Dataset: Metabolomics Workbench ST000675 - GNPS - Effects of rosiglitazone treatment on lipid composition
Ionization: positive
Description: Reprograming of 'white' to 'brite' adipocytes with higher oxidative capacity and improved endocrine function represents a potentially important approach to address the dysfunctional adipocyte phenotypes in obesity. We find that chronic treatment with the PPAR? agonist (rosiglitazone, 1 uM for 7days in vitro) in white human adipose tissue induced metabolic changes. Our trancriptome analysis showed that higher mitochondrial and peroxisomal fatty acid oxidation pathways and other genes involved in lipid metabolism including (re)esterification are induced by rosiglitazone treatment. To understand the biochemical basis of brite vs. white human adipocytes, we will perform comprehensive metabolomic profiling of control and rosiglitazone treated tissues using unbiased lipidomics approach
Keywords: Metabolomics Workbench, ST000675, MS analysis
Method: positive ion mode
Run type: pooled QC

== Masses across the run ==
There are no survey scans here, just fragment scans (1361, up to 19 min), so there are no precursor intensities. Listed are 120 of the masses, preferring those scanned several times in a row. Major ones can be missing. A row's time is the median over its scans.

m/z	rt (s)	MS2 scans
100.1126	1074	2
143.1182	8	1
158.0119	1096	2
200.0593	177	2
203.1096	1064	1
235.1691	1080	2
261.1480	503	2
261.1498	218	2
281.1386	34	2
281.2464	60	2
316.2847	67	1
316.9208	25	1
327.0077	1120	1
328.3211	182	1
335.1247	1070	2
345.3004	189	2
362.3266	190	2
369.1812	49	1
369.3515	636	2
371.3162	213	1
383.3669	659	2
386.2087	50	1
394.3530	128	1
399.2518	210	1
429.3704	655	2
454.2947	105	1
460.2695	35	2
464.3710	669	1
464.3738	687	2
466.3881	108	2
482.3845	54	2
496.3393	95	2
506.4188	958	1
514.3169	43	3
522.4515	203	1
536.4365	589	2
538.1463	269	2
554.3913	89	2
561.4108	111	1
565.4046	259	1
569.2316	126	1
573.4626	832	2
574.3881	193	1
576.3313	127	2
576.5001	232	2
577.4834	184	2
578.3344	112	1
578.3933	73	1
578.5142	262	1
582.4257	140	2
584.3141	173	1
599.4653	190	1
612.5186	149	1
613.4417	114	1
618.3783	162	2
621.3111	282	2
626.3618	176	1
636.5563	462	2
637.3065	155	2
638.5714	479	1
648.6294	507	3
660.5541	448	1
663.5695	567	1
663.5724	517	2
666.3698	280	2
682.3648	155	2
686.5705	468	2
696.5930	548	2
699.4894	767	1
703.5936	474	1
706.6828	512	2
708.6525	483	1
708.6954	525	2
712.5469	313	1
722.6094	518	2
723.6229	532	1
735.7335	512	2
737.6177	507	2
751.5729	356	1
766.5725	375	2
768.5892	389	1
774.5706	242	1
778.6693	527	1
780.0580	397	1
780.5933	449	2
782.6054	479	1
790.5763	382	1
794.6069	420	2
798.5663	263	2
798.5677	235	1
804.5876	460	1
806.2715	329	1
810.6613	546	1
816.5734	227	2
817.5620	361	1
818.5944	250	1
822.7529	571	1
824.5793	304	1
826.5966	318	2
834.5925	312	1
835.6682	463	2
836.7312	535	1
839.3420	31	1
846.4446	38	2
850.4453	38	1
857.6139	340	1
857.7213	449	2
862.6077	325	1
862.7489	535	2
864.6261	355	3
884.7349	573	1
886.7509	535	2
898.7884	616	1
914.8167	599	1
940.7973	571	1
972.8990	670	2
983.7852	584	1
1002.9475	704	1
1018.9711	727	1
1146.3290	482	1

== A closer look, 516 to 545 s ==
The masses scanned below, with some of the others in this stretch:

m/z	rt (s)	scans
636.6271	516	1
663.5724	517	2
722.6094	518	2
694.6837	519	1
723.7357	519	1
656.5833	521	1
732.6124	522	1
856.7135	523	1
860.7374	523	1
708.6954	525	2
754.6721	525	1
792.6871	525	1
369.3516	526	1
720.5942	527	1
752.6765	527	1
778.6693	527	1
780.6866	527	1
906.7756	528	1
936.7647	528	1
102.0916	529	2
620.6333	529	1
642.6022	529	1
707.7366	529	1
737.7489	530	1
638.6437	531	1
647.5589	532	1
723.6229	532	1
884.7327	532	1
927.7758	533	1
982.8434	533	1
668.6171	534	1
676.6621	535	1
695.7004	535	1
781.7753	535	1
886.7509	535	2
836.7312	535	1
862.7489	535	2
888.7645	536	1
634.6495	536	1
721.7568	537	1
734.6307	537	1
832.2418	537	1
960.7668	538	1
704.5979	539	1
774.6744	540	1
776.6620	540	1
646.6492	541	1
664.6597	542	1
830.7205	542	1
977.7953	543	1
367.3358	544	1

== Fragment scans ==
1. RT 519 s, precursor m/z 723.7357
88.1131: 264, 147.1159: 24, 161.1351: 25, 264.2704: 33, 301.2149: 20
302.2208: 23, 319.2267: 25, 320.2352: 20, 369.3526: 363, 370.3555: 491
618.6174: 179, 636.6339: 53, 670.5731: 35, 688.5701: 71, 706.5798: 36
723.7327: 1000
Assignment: Low-mass fragments fit 88.1131 C5H14N+. Candidate ion formulas, none certain: C46H95N2O3+, score 0.41. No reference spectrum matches.

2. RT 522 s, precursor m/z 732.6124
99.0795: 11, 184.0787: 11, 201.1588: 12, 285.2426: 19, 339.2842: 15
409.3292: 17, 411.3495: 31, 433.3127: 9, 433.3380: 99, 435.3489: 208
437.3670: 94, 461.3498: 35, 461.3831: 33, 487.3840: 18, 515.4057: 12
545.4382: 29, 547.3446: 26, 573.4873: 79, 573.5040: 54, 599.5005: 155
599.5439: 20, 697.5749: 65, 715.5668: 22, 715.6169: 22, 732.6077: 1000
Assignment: Precursor ion composition C45H82NO6+; no structure assigned.
Peaks:
- 732.6077 C45H82NO6+ (precursor)
- 715.6169 C45H81NO5+•
- 697.5749 C45H77O5+ (H2O + NH3 lost)
- 599.5439 C40H71O3+
- 573.4873 C37H65O4+
- 461.3831 C26H53O6+
- 461.3498 C28H47NO4+•
- 437.3670 C27H49O4+
- 435.3489 C27H47O4+
- 411.3495 C25H47O4+
- 285.2426 C17H33O3+
- 99.0795 C6H11O+

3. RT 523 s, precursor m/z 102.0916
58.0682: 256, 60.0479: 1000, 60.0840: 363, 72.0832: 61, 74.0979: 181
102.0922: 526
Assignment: Tentative composition C5H12NO+.

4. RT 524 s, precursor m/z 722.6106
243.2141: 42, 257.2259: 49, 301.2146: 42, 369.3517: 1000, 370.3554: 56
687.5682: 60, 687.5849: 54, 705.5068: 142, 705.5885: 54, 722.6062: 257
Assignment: Probably CE 20:4;O2, C47H76O4, as [M+NH4]+. A better scan would help confirm this.
Peaks:
- 722.6062 C47H80NO4+ (precursor)
- 705.5885 C47H77O4+ (NH3 lost)
- 687.5682 C47H75O3+ (H2O + NH3 lost)
- 369.3517 C27H45+
- 257.2259 C19H29+

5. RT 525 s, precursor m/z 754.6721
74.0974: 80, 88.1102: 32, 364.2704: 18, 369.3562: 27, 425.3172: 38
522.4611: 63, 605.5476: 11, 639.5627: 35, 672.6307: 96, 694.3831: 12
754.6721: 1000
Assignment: Tentative composition C46H90NO6+. The selected precursor is its M+2 isotope peak.

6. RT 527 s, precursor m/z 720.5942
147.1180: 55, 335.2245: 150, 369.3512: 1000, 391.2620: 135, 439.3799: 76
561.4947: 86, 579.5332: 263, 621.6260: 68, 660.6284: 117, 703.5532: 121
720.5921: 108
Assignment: [M+NH4]+ of C47H74O4; best candidate, uncertain: CCCCCC(O)C=CC1C(=O)C=CC1CC=CCCCC(=O)OC1CCC2(C)C(=CCC3C2CCC2(C)C(C(C)CCCC(C)C)CCC32)C1. Class: Steroids and steroid derivatives. A better scan would help confirm this.
Structure candidates for C47H74O4 [M+NH4]+, most likely first:
- CCCCCC(O)C=CC1C(=O)C=CC1CC=CCCCC(=O)OC1CCC2(C)C(=CCC3C2CCC2(C)C(C(C)CCCC(C)C)CCC32)C1: 62%
- none of these: 38%
Peaks:
- 720.5921 C47H78NO4+ (precursor)
- 579.5332 C37H71O4+
- 439.3799 C27H51O4+
- 391.2620 C27H35O2+
- 369.3512 C27H45+
- 335.2245 C20H31O4+
- 147.1180 C11H15+

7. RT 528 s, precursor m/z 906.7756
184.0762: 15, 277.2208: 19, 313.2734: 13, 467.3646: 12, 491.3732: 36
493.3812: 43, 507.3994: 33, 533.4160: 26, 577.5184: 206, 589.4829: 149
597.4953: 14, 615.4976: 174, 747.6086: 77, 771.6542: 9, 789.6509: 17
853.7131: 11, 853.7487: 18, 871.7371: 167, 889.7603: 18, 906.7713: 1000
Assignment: Composition C55H104NO8+; not identified further. Class: Glycerolipids.
Peaks:
- 906.7713 C55H104NO8+ (precursor)
- 871.7371 C55H99O7+ (H2O + NH3 lost)
- 853.7487 C52H101O8+ (C3H3N lost)
- 747.6086 C45H81NO7+•
- 589.4829 C37H65O5+
- 577.5184 C37H69O4+
- 493.3812 C37H49+
- 491.3732 C30H51O5+
- 313.2734 C19H37O3+
- 184.0762 C12H10NO+

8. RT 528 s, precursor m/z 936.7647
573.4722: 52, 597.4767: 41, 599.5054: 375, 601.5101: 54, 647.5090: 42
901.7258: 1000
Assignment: Tentative composition C59H102NO7+.
Peaks:
- 901.7258 C59H97O6+ (H2O + NH3 lost)
- 647.5090 C43H67O4+
- 599.5054 C39H67O4+

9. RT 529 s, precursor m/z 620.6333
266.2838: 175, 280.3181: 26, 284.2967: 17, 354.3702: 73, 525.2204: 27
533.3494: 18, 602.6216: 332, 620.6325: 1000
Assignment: Composition C41H82NO2+; not identified further. Class: Sphingolipids.
Peaks:
- 620.6325 C41H82NO2+ (precursor)
- 602.6216 C41H80NO+ (H2O lost)
- 284.2967 C18H38NO+
- 266.2838 C18H36N+

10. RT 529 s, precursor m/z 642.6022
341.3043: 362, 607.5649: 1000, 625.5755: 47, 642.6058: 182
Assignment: [M+NH4]+ of DG 18:0_18:0, C39H76O5 (rule-based lipid annotation).
Peaks:
- 642.6058 C39H80NO5+ (precursor)
- 625.5755 C39H77O5+ (NH3 lost)
- 607.5649 C39H75O4+ (H2O + NH3 lost)
- 341.3043 C21H41O3+

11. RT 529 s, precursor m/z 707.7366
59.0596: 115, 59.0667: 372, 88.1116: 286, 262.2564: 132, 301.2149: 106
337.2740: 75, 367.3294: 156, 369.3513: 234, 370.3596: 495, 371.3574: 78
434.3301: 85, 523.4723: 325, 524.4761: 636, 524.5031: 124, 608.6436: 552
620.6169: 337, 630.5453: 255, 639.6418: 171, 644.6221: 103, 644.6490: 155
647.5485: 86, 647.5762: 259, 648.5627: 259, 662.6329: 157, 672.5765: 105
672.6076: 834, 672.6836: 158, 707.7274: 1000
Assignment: Low-mass fragments fit 88.1116 C5H14N+, 59.0596 C2H7N2+. No formula scored well. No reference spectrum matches.

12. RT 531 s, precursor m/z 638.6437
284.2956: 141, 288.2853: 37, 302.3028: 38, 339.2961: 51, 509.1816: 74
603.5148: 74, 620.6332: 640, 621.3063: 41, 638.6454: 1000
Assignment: Ion C41H84NO3+, likely [M+H]+ of C41H83NO3; structure open. Class: Sphingolipids.
Peaks:
- 638.6454 C41H84NO3+ (precursor)
- 620.6332 C41H82NO2+ (H2O lost)
- 284.2956 C18H38NO+

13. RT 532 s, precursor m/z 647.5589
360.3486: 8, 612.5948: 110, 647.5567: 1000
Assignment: Comes out with scan 10, and the two masses fit one molecule, C39H76O5, as [M+NH4]+ there and [M+Na]+ here. The ion is then C39H76NaO5+.

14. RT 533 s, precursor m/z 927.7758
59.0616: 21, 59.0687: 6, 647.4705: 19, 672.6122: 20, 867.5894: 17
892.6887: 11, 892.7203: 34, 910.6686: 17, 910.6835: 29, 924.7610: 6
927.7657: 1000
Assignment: Tentative composition C57H103N2O7+. This ion alone may not settle the call.

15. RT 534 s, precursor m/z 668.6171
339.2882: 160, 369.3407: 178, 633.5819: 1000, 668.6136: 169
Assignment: Ion C41H82NO5+, likely [M+NH4]+ of C41H78O5; structure open. Class: Glycerolipids.
Peaks:
- 668.6136 C41H82NO5+ (precursor)
- 633.5819 C41H77O4+ (H2O + NH3 lost)
- 339.2882 C21H39O3+

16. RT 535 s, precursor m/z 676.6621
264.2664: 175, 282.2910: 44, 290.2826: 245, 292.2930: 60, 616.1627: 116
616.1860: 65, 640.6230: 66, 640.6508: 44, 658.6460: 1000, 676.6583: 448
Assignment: Composition C44H86NO3+; not identified further. A better scan would help confirm this.

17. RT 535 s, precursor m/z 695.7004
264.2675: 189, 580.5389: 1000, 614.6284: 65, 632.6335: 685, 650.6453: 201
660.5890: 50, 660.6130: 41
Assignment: Tentative composition C44H91N2O3+.
Peaks:
- 650.6453 C42H84NO3+ (C2H7N lost)
- 632.6335 C42H82NO2+
- 614.6284 C42H80NO+
- 264.2675 C18H34N+

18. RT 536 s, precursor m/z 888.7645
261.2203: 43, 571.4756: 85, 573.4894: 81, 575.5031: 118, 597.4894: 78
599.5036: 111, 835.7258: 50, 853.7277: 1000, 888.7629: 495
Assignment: Ion C55H102NO7+, likely [M+NH4]+ of C55H98O7; structure open. Class: Glycerolipids.
Peaks:
- 888.7629 C55H102NO7+ (precursor)
- 853.7277 C55H97O6+ (H2O + NH3 lost)
- 599.5036 C39H67O4+
- 575.5031 C37H67O4+
- 573.4894 C37H65O4+
- 571.4756 C37H63O4+
- 261.2203 C18H29O+

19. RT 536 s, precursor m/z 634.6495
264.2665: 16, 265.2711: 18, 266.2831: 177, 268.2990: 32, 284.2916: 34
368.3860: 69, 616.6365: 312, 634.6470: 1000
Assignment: Composition C42H84NO2+; not identified further.
Peaks:
- 634.6470 C42H84NO2+ (precursor)
- 616.6365 C42H82NO+ (H2O lost)
- 268.2990 C18H38N+
- 266.2831 C18H36N+

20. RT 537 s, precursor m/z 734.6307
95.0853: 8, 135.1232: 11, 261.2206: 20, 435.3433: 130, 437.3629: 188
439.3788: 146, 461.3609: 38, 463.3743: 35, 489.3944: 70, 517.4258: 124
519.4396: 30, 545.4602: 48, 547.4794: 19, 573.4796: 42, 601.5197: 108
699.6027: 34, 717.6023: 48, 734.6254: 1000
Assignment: Composition C45H84NO6+; not identified further. Class: Glycerolipids.
Peaks:
- 734.6254 C45H84NO6+ (precursor)
- 717.6023 C45H81O6+ (NH3 lost)
- 601.5197 C39H69O4+
- 573.4796 C36H63NO4+•
- 545.4602 C35H61O4+
- 519.4396 C33H59O4+
- 517.4258 C33H57O4+
- 489.3944 C31H53O4+
- 461.3609 C29H49O4+
- 439.3788 C27H51O4+
- 437.3629 C27H49O4+
- 261.2206 C18H29O+
- 95.0853 C7H11+

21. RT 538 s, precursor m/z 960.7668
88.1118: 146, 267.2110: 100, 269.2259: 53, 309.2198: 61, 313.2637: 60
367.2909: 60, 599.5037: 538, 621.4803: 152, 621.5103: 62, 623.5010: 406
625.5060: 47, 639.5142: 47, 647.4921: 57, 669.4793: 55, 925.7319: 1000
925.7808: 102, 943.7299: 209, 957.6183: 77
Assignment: Precursor loses H2O + NH3 to 925.7319. Low-mass fragments fit 88.1118 C5H14N+. No formula scored well. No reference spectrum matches.

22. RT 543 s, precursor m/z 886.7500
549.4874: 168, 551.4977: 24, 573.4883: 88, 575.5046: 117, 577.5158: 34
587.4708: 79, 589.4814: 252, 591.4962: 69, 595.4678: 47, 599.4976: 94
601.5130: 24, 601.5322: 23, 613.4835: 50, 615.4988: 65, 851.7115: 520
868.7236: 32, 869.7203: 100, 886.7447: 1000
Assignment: Tentative composition C55H100NO7+.
Peaks:
- 886.7447 C55H100NO7+ (precursor)
- 869.7203 C55H97O7+ (NH3 lost)
- 851.7115 C55H95O6+ (H2O + NH3 lost)
- 615.4988 C39H67O5+
- 613.4835 C39H65O5+
- 591.4962 C37H67O5+
- 589.4814 C37H65O5+
- 587.4708 C37H63O5+
- 575.5046 C37H67O4+
- 573.4883 C37H65O4+
- 549.4874 C35H65O4+

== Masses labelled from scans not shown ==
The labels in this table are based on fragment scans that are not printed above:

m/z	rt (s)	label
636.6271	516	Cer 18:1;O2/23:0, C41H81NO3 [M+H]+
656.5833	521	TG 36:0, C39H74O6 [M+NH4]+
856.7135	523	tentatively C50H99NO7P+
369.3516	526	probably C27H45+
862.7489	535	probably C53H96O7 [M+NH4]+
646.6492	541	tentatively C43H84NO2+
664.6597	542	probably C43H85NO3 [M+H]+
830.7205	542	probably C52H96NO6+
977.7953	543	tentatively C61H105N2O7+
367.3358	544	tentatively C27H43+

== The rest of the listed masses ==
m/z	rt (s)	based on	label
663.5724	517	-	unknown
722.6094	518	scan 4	likely CE 20:4;O2, C47H76O4 [M+NH4]+
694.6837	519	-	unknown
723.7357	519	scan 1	unknown
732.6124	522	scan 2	C45H82NO6+
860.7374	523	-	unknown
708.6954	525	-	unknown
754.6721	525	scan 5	perhaps an isotope peak of C46H90NO6+
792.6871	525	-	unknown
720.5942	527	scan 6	tentatively CCCCCC(O)C=CC1C(=O)C=CC1CC=CCCCC(=O)OC1CCC2(C)C(=CCC3C2CCC2(C)C(C(C)CCCC(C)C)CCC32)C1, C47H74O4 [M+NH4]+
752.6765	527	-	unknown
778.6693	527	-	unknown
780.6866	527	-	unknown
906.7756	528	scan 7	C55H104NO8+
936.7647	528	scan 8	tentatively C59H102NO7+
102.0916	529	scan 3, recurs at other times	tentatively C5H12NO+ (perhaps background, or a peak's tail)
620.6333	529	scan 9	C41H82NO2+
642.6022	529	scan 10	DG 18:0_18:0, C39H76O5 [M+NH4]+
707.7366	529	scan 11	unknown
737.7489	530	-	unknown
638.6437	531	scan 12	probably C41H83NO3 [M+H]+
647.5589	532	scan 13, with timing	probably [M+Na]+ of the molecule that gives 642.6022 (DG 18:0_18:0)
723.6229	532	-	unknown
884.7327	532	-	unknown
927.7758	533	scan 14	tentatively C57H103N2O7+
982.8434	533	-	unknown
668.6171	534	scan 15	probably C41H78O5 [M+NH4]+
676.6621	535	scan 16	probably C44H86NO3+
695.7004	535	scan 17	tentatively C44H91N2O3+
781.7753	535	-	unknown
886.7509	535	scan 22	tentatively C55H100NO7+
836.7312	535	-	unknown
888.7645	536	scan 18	probably C55H98O7 [M+NH4]+
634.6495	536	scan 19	C42H84NO2+
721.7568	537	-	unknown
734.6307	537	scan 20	C45H84NO6+
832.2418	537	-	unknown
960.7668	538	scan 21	unknown
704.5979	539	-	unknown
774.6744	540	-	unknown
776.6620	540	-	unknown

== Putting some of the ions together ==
- At 529 s, 2 masses probably come from one molecule, DG 18:0_18:0 (C39H76O5): 642.6022 [M+NH4]+ and 647.5589 [M+Na]+.